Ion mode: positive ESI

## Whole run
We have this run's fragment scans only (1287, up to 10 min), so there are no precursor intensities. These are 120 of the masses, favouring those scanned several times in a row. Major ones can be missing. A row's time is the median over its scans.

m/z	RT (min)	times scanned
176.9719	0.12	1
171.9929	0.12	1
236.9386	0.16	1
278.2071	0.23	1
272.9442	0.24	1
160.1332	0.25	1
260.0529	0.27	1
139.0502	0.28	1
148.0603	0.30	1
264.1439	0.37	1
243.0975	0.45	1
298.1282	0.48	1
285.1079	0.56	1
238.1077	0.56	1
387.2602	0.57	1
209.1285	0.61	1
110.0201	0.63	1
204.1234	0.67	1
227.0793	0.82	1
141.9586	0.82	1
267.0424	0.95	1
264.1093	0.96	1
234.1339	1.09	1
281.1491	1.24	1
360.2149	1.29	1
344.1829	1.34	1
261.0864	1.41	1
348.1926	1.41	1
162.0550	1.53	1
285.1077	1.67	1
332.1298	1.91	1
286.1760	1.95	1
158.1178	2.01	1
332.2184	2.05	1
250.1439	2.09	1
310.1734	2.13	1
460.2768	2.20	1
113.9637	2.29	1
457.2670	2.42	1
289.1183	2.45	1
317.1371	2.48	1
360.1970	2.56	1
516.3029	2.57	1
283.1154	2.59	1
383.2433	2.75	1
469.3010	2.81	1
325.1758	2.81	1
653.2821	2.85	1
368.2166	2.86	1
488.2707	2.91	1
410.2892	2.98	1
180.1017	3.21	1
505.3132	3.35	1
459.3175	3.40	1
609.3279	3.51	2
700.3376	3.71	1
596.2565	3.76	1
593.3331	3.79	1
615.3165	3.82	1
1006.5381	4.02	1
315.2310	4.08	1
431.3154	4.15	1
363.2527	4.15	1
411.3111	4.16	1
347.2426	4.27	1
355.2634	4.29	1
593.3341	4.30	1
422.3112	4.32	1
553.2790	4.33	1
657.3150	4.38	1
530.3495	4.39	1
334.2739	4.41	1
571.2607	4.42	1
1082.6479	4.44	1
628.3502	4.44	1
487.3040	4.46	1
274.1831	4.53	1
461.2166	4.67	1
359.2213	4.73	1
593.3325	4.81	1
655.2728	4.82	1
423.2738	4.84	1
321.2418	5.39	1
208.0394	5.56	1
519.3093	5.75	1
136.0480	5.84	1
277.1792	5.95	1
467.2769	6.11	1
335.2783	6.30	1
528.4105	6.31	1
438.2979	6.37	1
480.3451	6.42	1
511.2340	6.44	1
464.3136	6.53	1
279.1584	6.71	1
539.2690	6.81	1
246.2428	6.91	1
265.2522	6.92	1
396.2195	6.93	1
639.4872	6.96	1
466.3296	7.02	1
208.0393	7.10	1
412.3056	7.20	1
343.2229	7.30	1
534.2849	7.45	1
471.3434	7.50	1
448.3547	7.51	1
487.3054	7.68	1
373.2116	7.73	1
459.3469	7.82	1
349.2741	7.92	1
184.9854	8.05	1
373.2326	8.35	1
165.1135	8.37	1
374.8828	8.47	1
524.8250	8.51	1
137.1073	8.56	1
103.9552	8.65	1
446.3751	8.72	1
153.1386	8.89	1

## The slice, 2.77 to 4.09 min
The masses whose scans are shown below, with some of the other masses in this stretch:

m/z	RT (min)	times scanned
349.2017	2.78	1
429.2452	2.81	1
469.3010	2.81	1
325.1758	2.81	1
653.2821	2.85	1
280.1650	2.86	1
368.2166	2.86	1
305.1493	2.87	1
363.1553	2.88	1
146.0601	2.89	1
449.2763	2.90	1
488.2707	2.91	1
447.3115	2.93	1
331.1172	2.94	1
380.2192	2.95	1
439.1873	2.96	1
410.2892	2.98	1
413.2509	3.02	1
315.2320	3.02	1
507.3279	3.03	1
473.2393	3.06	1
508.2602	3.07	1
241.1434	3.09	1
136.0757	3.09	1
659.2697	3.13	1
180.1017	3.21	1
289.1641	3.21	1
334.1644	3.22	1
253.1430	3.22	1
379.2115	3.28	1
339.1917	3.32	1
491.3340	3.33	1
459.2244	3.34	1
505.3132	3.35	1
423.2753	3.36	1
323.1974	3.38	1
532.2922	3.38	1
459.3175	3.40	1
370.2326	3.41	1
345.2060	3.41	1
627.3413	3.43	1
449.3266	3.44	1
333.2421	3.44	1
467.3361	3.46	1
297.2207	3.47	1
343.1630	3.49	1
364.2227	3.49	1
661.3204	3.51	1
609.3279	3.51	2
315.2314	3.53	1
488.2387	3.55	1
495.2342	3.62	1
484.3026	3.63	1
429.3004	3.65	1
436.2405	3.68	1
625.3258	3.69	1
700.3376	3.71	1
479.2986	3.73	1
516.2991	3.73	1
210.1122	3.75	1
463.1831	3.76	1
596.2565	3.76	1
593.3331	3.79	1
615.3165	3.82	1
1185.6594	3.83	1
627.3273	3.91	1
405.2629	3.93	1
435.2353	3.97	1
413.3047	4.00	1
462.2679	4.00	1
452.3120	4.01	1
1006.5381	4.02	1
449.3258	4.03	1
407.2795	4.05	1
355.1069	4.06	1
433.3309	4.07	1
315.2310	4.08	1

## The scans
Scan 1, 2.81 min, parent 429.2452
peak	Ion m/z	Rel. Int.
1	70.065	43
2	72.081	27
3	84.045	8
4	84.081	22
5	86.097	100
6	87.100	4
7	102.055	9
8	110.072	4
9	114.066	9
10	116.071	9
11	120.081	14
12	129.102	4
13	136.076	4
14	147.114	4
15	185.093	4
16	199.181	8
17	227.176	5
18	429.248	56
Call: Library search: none. Formula candidates: C18H33N6O6+ 0.21. By mass alone: 120.081 C8H10N+, 86.097 C5H12N+, 84.081 C5H10N+, 72.081 C4H10N+, 70.065 C4H8N+.

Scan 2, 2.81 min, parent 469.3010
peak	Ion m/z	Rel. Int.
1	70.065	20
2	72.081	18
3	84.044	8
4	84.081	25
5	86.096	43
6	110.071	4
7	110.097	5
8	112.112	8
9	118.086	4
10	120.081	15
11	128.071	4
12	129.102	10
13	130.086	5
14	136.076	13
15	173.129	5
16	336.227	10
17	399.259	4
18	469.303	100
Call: Ion formula probably C23H41N4O6+. This ion alone may not settle the call. Estimated probability 0.61.

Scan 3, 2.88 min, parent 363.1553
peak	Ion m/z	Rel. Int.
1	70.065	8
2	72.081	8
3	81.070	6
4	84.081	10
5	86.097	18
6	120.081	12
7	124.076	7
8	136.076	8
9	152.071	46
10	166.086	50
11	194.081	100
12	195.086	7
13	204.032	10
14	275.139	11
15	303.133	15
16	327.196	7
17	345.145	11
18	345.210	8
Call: Ion C18H23N2O6+, likely [M+H]+ of C18H22N2O6; structure open. Estimated probability 0.95.

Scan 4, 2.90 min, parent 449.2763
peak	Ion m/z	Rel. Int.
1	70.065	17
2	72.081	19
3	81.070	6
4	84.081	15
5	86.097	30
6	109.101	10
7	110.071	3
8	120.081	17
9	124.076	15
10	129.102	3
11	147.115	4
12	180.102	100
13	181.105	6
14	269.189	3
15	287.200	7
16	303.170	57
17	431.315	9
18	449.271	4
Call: Ion formula probably C23H37N4O5+. The call may need more than this one scan. Estimated probability 0.60.

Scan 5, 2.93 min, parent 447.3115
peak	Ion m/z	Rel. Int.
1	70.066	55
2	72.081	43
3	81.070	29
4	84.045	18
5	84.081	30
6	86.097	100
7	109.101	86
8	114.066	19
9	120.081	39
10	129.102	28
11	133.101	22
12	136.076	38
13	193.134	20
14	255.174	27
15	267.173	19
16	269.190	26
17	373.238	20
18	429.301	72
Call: Assigned product ions: 429.301 C28H37N4+, 109.101 C8H13+, 86.097 C5H12N+, 70.066 C4H8N+. Level 4: C28H39N4O+.

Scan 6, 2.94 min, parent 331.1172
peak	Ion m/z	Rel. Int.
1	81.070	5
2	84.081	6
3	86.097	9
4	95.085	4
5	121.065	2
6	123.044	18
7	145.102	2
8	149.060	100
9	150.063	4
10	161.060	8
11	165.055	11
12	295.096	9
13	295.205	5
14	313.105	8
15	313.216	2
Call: Ion C18H19O6+, likely [M+H]+ of C18H18O6; structure open. Estimated probability 0.95. Likely class: Furanoid lignans.
Chance of each structure for C18H18O6 [M+H]+: 13% 3,4-bis[(3,4-dihydroxyphenyl)methyl]oxolan-2-one, O=C1OCC(Cc2ccc(O)c(O)c2)C1Cc1ccc(O)c(O)c1; 6% O=C1OCC(Cc2cc(O)cc(O)c2)C1Cc1cc(O)cc(O)c1 (in silico); 81% none of these

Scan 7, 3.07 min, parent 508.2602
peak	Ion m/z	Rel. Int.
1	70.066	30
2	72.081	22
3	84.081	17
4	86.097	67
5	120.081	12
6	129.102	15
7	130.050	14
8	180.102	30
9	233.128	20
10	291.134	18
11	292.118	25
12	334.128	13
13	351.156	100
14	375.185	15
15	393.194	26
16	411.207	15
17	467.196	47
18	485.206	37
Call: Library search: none. Formula: undetermined. By mass alone: 129.102 C6H13N2O+, 86.097 C5H12N+, 84.081 C5H10N+, 72.081 C4H10N+, 70.066 C4H8N+.

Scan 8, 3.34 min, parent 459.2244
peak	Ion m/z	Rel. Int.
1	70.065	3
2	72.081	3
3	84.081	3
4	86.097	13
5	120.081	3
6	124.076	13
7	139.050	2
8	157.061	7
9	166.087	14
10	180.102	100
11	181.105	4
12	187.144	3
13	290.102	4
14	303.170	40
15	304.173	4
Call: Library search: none. Formula candidates: C23H31N4O6+ 0.28. By mass alone: 157.061 C6H9N2O3+, 124.076 C7H10NO+, 86.097 C5H12N+.

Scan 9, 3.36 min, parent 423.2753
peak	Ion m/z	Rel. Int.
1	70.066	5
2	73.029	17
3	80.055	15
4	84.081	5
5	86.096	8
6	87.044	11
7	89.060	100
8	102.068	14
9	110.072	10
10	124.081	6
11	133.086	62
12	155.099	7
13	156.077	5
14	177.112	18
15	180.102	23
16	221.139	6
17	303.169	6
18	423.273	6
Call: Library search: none. Formula: undetermined. By mass alone: 133.086 C6H13O3+, 110.072 C5H8N3+, 89.060 C4H9O2+, 87.044 C4H7O2+, 73.029 C3H5O2+.

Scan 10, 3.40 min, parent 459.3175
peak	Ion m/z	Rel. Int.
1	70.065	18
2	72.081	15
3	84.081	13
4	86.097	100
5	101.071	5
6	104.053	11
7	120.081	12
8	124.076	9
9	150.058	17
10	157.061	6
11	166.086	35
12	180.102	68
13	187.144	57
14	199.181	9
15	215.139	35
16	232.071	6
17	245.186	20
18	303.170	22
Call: Assigned product ions: 187.144 C9H19N2O2+, 180.102 C10H14NO2+, 86.097 C5H12N+. Ion formula probably C22H43N4O6+. Estimated probability 0.57.

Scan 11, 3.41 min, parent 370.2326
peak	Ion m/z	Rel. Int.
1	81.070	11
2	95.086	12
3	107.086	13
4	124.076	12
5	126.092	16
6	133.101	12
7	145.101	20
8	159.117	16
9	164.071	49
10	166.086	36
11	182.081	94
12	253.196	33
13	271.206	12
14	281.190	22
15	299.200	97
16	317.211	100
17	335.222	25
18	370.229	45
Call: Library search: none. Formula: undetermined. By mass alone: 159.117 C12H15+, 145.101 C11H13+, 133.101 C10H13+, 126.092 C7H12NO+, 107.086 C8H11+.

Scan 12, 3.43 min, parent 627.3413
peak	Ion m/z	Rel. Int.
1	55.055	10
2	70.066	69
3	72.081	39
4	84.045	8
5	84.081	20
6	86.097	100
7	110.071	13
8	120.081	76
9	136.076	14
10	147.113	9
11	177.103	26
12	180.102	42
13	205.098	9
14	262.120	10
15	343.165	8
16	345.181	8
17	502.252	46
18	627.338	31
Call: Ion formula probably C33H47N4O8+. The call may need more than this one scan. Estimated probability 0.50.

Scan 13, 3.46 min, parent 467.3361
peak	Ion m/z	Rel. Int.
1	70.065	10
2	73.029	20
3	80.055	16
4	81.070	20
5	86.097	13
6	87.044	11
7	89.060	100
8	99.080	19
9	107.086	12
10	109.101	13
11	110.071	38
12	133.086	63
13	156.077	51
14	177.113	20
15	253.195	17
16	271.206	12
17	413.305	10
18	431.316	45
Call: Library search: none. Formula: undetermined. Neutral losses: 2 H2O to 431.316, 3 H2O to 413.305. By mass alone: 156.077 C6H10N3O2+, 133.086 C6H13O3+, 110.071 C5H8N3+, 89.060 C4H9O2+, 73.029 C3H5O2+.

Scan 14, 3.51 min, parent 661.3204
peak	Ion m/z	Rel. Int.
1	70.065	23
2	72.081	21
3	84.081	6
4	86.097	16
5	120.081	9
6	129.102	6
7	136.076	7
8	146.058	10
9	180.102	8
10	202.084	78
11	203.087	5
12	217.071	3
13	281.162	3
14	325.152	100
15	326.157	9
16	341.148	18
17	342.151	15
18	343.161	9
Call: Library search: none. Formula candidates: C29H50N4O11P+ 0.08. By mass alone: 136.076 C8H10NO+, 120.081 C8H10N+, 86.097 C5H12N+, 72.081 C4H10N+, 70.065 C4H8N+.

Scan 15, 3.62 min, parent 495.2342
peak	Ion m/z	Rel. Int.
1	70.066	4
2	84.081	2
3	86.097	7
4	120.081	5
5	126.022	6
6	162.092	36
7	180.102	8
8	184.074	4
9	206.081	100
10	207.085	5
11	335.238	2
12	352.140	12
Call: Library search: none. Formula candidates: C25H39N2O4S2+ 0.56. By mass alone: 86.097 C5H12N+.

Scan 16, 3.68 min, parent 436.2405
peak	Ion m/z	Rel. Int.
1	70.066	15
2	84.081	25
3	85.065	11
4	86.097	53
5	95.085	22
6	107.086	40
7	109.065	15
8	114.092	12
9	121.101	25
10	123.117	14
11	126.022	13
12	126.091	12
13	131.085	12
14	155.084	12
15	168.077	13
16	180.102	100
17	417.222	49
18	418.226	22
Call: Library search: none. Formula: undetermined. By mass alone: 121.101 C9H13+, 107.086 C8H11+, 95.085 C7H11+, 86.097 C5H12N+, 84.081 C5H10N+.

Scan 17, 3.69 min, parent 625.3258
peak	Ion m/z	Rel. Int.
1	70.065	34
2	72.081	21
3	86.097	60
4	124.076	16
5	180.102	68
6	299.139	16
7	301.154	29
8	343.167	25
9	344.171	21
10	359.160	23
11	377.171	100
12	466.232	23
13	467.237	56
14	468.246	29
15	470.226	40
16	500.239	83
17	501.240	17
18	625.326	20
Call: Fragment formulas: 500.239 C26H34N3O7+, 467.237 C23H35N2O8+, 377.171 C19H25N2O6+, 180.102 C10H14NO2+, 86.097 C5H12N+, 70.065 C4H8N+. Ion C33H45N4O8+, likely [M+H]+ of C33H44N4O8; structure open. Estimated probability 0.77. Likely class: Tetrapyrroles and derivatives.

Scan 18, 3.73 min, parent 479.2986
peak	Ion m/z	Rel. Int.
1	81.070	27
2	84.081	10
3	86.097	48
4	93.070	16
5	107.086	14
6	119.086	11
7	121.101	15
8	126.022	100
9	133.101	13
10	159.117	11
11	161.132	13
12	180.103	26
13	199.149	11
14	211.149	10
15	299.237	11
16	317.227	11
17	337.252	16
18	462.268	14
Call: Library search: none. Formula: undetermined. By mass alone: 121.101 C9H13+, 107.086 C8H11+, 93.070 C7H9+, 86.097 C5H12N+, 81.070 C6H9+.

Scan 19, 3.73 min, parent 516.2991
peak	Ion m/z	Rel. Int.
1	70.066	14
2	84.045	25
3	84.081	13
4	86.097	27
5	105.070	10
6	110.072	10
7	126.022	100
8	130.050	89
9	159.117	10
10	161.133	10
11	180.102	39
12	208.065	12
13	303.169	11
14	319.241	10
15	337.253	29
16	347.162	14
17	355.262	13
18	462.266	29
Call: Likely taurohyocholic acid, CC(CCC(=O)NCCS(=O)(=O)O)C1CCC2C3C(O)C(O)C4CC(O)CCC4(C)C3CCC12C or a close isomer (C26H45NO7S, [M+H]+). Estimated probability 0.76. Likely class: Steroids and steroid derivatives.
Chance of each structure for C26H45NO7S [M+H]+: 31% taurohyocholic acid, CC(CCC(=O)NCCS(=O)(=O)O)C1CCC2C3C(O)C(O)C4CC(O)CCC4(C)C3CCC12C; 11% CC(CCC(=O)NCCS(=O)(=O)O)C1CCC2C3(O)CCC4CC(O)CCC4(C)C3CC(O)C12C; 5% CC(CCC(=O)NCCS(=O)(=O)O)C1CCC2C3CC(O)C4CC(O)CCC4(C)C3CC(O)C12C; 4% CC(CCC(=O)NCCS(=O)(=O)O)C1CCC2C3C(O)CC4(O)CC(O)CCC4(C)C3CCC12C; 49% none of these

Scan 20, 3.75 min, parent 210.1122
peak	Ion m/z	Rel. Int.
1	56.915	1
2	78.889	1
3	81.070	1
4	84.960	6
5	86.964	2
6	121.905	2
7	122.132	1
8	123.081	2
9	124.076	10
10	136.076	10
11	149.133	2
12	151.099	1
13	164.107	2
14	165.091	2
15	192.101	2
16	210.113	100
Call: Fragment formulas: 136.076 C8H10NO+, 124.076 C7H10NO+. Ion C11H16NO3+, likely [M+H]+ of C11H15NO3; structure open. Estimated probability 0.90.
Chance of each structure for C11H15NO3 [M+H]+: 32% p-Lactophenetide, CCOc1ccc(NC(=O)C(C)O)cc1; 68% none of these

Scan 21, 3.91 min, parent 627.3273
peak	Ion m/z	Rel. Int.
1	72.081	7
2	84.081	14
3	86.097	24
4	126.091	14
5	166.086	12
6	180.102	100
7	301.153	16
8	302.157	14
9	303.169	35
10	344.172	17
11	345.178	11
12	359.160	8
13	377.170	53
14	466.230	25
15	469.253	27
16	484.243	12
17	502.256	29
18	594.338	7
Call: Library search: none. Formula candidates: C34H47N2O9+ 0.25. By mass alone: 126.091 C7H12NO+, 86.097 C5H12N+, 84.081 C5H10N+, 72.081 C4H10N+.

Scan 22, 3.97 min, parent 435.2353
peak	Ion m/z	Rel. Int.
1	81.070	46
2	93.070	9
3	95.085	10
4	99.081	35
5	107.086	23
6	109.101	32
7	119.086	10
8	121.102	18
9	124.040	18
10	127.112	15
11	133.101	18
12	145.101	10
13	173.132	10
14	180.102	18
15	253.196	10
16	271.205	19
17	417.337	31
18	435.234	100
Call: Ion formula probably C22H36NaO7+. This ion alone may not settle the call. Estimated probability 0.72.

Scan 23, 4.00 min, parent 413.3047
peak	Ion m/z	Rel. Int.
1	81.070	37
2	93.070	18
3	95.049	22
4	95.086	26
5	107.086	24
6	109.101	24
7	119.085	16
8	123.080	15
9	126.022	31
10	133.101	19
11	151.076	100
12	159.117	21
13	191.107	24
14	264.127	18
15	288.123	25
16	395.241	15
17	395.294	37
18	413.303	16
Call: Assigned product ions: 395.294 C27H39O2+, 151.076 C9H11O2+, 81.070 C6H9+. Ion formula C27H41O3+; adduct and structure open. Estimated probability 0.99.

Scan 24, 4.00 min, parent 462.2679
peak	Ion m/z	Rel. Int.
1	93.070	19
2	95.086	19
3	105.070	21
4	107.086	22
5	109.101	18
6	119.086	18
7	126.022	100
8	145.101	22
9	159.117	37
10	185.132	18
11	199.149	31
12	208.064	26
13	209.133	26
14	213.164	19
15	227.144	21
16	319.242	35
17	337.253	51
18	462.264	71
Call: Fragments: 337.253 C24H33O+, 159.117 C12H15+, 126.022 C2H8NO3S+. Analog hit: (((7a,12b)-7,12-dihydroxy-24-oxocholan-24-yl)amino)ethanesulfonic acid | CC(CCC(=O)NCCS(=O)(=O)O)C1CCC2C3C(O)CC4CCCCC4(C)C3CC(O)C12C | [M+H-2H2O]+ | delta -2.0157 | -H2. Ion formula C26H40NO4S+. The scaffold is a hypothesis.

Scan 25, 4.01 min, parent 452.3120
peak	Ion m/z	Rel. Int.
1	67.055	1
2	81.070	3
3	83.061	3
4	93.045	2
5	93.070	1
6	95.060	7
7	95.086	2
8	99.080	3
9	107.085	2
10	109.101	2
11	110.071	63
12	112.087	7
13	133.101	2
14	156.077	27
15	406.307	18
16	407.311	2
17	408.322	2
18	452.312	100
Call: Ion C24H42N3O5+, likely [M+H]+ of C24H41N3O5; structure open. Estimated probability 0.93. Likely class: Carboxylic acids and derivatives.
Chance of each structure for C24H41N3O5 [M+H]+: 12% O=C(O)CCCCCCCCCCCCCCCCC(=O)NC(Cc1cnc[nH]1)C(=O)O (in silico); 4% O=C(CCCCCCCC1OC1CCCCCCCCO)NC(Cc1cnc[nH]1)C(=O)O (in silico); 84% none of these

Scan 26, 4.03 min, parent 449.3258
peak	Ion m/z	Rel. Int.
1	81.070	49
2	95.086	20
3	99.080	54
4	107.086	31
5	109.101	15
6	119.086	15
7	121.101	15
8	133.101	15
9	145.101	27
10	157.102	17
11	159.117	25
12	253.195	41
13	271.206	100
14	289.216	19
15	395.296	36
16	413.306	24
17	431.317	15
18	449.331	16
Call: Ion formula C27H45O5+; adduct and structure open. Estimated probability 0.99.
Chance of each structure for C27H44O5 [M+H]+: 9% CC1CCC2(OC1)OC1CC3C4CC(O)C5CC(O)CCC5(C)C4CCC3(C)C1C2(C)O; 6% CC1CCC2(OC1)OC1CC3C4CCC5CC(O)CCC5(C)C4CCC3(C)C1(O)C2CO; 85% none of these

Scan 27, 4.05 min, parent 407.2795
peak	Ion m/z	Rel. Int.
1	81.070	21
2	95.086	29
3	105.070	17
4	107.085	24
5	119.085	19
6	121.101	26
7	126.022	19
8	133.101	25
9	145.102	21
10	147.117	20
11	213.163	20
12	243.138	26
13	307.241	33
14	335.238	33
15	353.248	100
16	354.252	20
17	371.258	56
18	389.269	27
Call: Losses: H4O2 (two waters) to 371.258. Level 3: C24H38O5 | [M+H]+ | 3-alpha-7-beta-12-keto or isomer | CC(CCC(=O)O)C1CCC2C3C(O)CC4CC(O)CCC4(C)C3CC(=O)C12C The spectrum does not separate it from CC(CCC(=O)O)C1CCC2C3C(=O)C(O)C4CC(O)CCC4(C)C3CCC12C. Class: Steroids and steroid derivatives.

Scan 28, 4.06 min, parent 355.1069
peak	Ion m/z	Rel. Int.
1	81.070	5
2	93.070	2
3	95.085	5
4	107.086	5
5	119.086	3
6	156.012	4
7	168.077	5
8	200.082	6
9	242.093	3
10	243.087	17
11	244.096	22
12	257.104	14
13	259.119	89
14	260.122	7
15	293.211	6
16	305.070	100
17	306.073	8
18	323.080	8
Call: Ion C14H19N4O5S+, likely [M+H]+ of C14H18N4O5S; structure open. Estimated probability 0.95.

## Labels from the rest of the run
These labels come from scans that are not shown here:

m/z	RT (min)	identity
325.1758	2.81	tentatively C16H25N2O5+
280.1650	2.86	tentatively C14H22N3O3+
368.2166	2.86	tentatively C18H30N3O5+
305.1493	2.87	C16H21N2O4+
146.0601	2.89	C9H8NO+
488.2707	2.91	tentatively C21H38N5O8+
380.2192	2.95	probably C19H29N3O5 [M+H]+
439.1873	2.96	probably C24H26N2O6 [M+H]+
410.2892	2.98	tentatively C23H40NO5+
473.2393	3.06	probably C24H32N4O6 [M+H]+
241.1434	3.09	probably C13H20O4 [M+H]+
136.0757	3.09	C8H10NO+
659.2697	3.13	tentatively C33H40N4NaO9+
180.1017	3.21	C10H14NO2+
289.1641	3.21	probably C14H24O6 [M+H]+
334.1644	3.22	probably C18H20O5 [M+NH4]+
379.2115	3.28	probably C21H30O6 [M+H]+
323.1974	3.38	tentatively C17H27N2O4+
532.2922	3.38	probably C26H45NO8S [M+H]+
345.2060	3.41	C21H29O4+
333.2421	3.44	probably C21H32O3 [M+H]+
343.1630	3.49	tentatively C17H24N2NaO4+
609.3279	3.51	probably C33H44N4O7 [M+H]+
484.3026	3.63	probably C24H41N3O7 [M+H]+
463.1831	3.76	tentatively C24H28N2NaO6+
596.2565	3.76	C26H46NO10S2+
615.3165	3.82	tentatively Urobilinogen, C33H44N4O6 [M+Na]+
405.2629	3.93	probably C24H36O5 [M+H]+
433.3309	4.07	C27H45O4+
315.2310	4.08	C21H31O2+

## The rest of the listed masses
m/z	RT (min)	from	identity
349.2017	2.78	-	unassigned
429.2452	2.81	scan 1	unassigned
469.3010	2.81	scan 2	tentatively C23H41N4O6+
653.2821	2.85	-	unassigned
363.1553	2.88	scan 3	probably C18H22N2O6 [M+H]+
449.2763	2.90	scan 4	tentatively C23H37N4O5+
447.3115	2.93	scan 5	C28H39N4O+
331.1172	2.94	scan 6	probably C18H18O6 [M+H]+
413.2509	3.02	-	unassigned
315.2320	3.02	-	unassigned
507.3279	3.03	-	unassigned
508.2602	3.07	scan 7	unassigned
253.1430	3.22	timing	probably [M+H-2H2O]+ of the molecule that gives 289.1641 (C14H24O6)
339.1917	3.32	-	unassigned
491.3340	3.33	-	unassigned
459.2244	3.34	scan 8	unassigned
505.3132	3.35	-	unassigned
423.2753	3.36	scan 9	unassigned
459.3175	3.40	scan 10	tentatively C22H43N4O6+
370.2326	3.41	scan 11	unassigned
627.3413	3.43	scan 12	tentatively C33H47N4O8+
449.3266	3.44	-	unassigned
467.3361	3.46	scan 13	unassigned
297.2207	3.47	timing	probably [M+H-2H2O]+ of the molecule that gives 333.2421 (C21H32O3)
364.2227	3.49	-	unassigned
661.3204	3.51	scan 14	unassigned
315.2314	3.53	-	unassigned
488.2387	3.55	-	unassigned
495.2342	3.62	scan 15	unassigned
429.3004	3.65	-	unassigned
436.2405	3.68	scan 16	unassigned
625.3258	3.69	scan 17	probably C33H44N4O8 [M+H]+
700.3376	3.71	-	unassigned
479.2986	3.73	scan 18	unassigned
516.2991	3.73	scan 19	likely taurohyocholic acid or an isomer, C26H45NO7S [M+H]+
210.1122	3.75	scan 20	probably C11H15NO3 [M+H]+
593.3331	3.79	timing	probably [M+H]+ of the molecule that gives 615.3165 (tentatively Urobilinogen)
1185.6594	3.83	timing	probably [2M+H]+ of the molecule that gives 615.3165 (tentatively Urobilinogen)
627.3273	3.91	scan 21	unassigned
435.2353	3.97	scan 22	tentatively C22H36NaO7+
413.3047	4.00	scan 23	C27H41O3+
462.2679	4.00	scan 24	C26H40NO4S+
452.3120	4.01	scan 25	probably C24H41N3O5 [M+H]+
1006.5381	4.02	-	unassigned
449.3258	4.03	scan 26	C27H45O5+
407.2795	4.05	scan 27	tentatively 3-alpha-7-beta-12-keto or an isomer, C24H38O5 [M+H]+
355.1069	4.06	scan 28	probably C14H18N4O5S [M+H]+

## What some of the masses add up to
- At 3.21 min, 2 masses probably come from one molecule, C14H24O6: 289.1641 [M+H]+ and 253.1430 [M+H-2H2O]+.
- At 3.44 min, 2 masses probably come from one molecule, C21H32O3: 333.2421 [M+H]+ and 297.2207 [M+H-2H2O]+.
- At 3.82 min, 3 masses probably come from one molecule, tentatively Urobilinogen (C33H44N4O6): 615.3165 [M+Na]+, 593.3331 [M+H]+ and 1185.6594 [2M+H]+.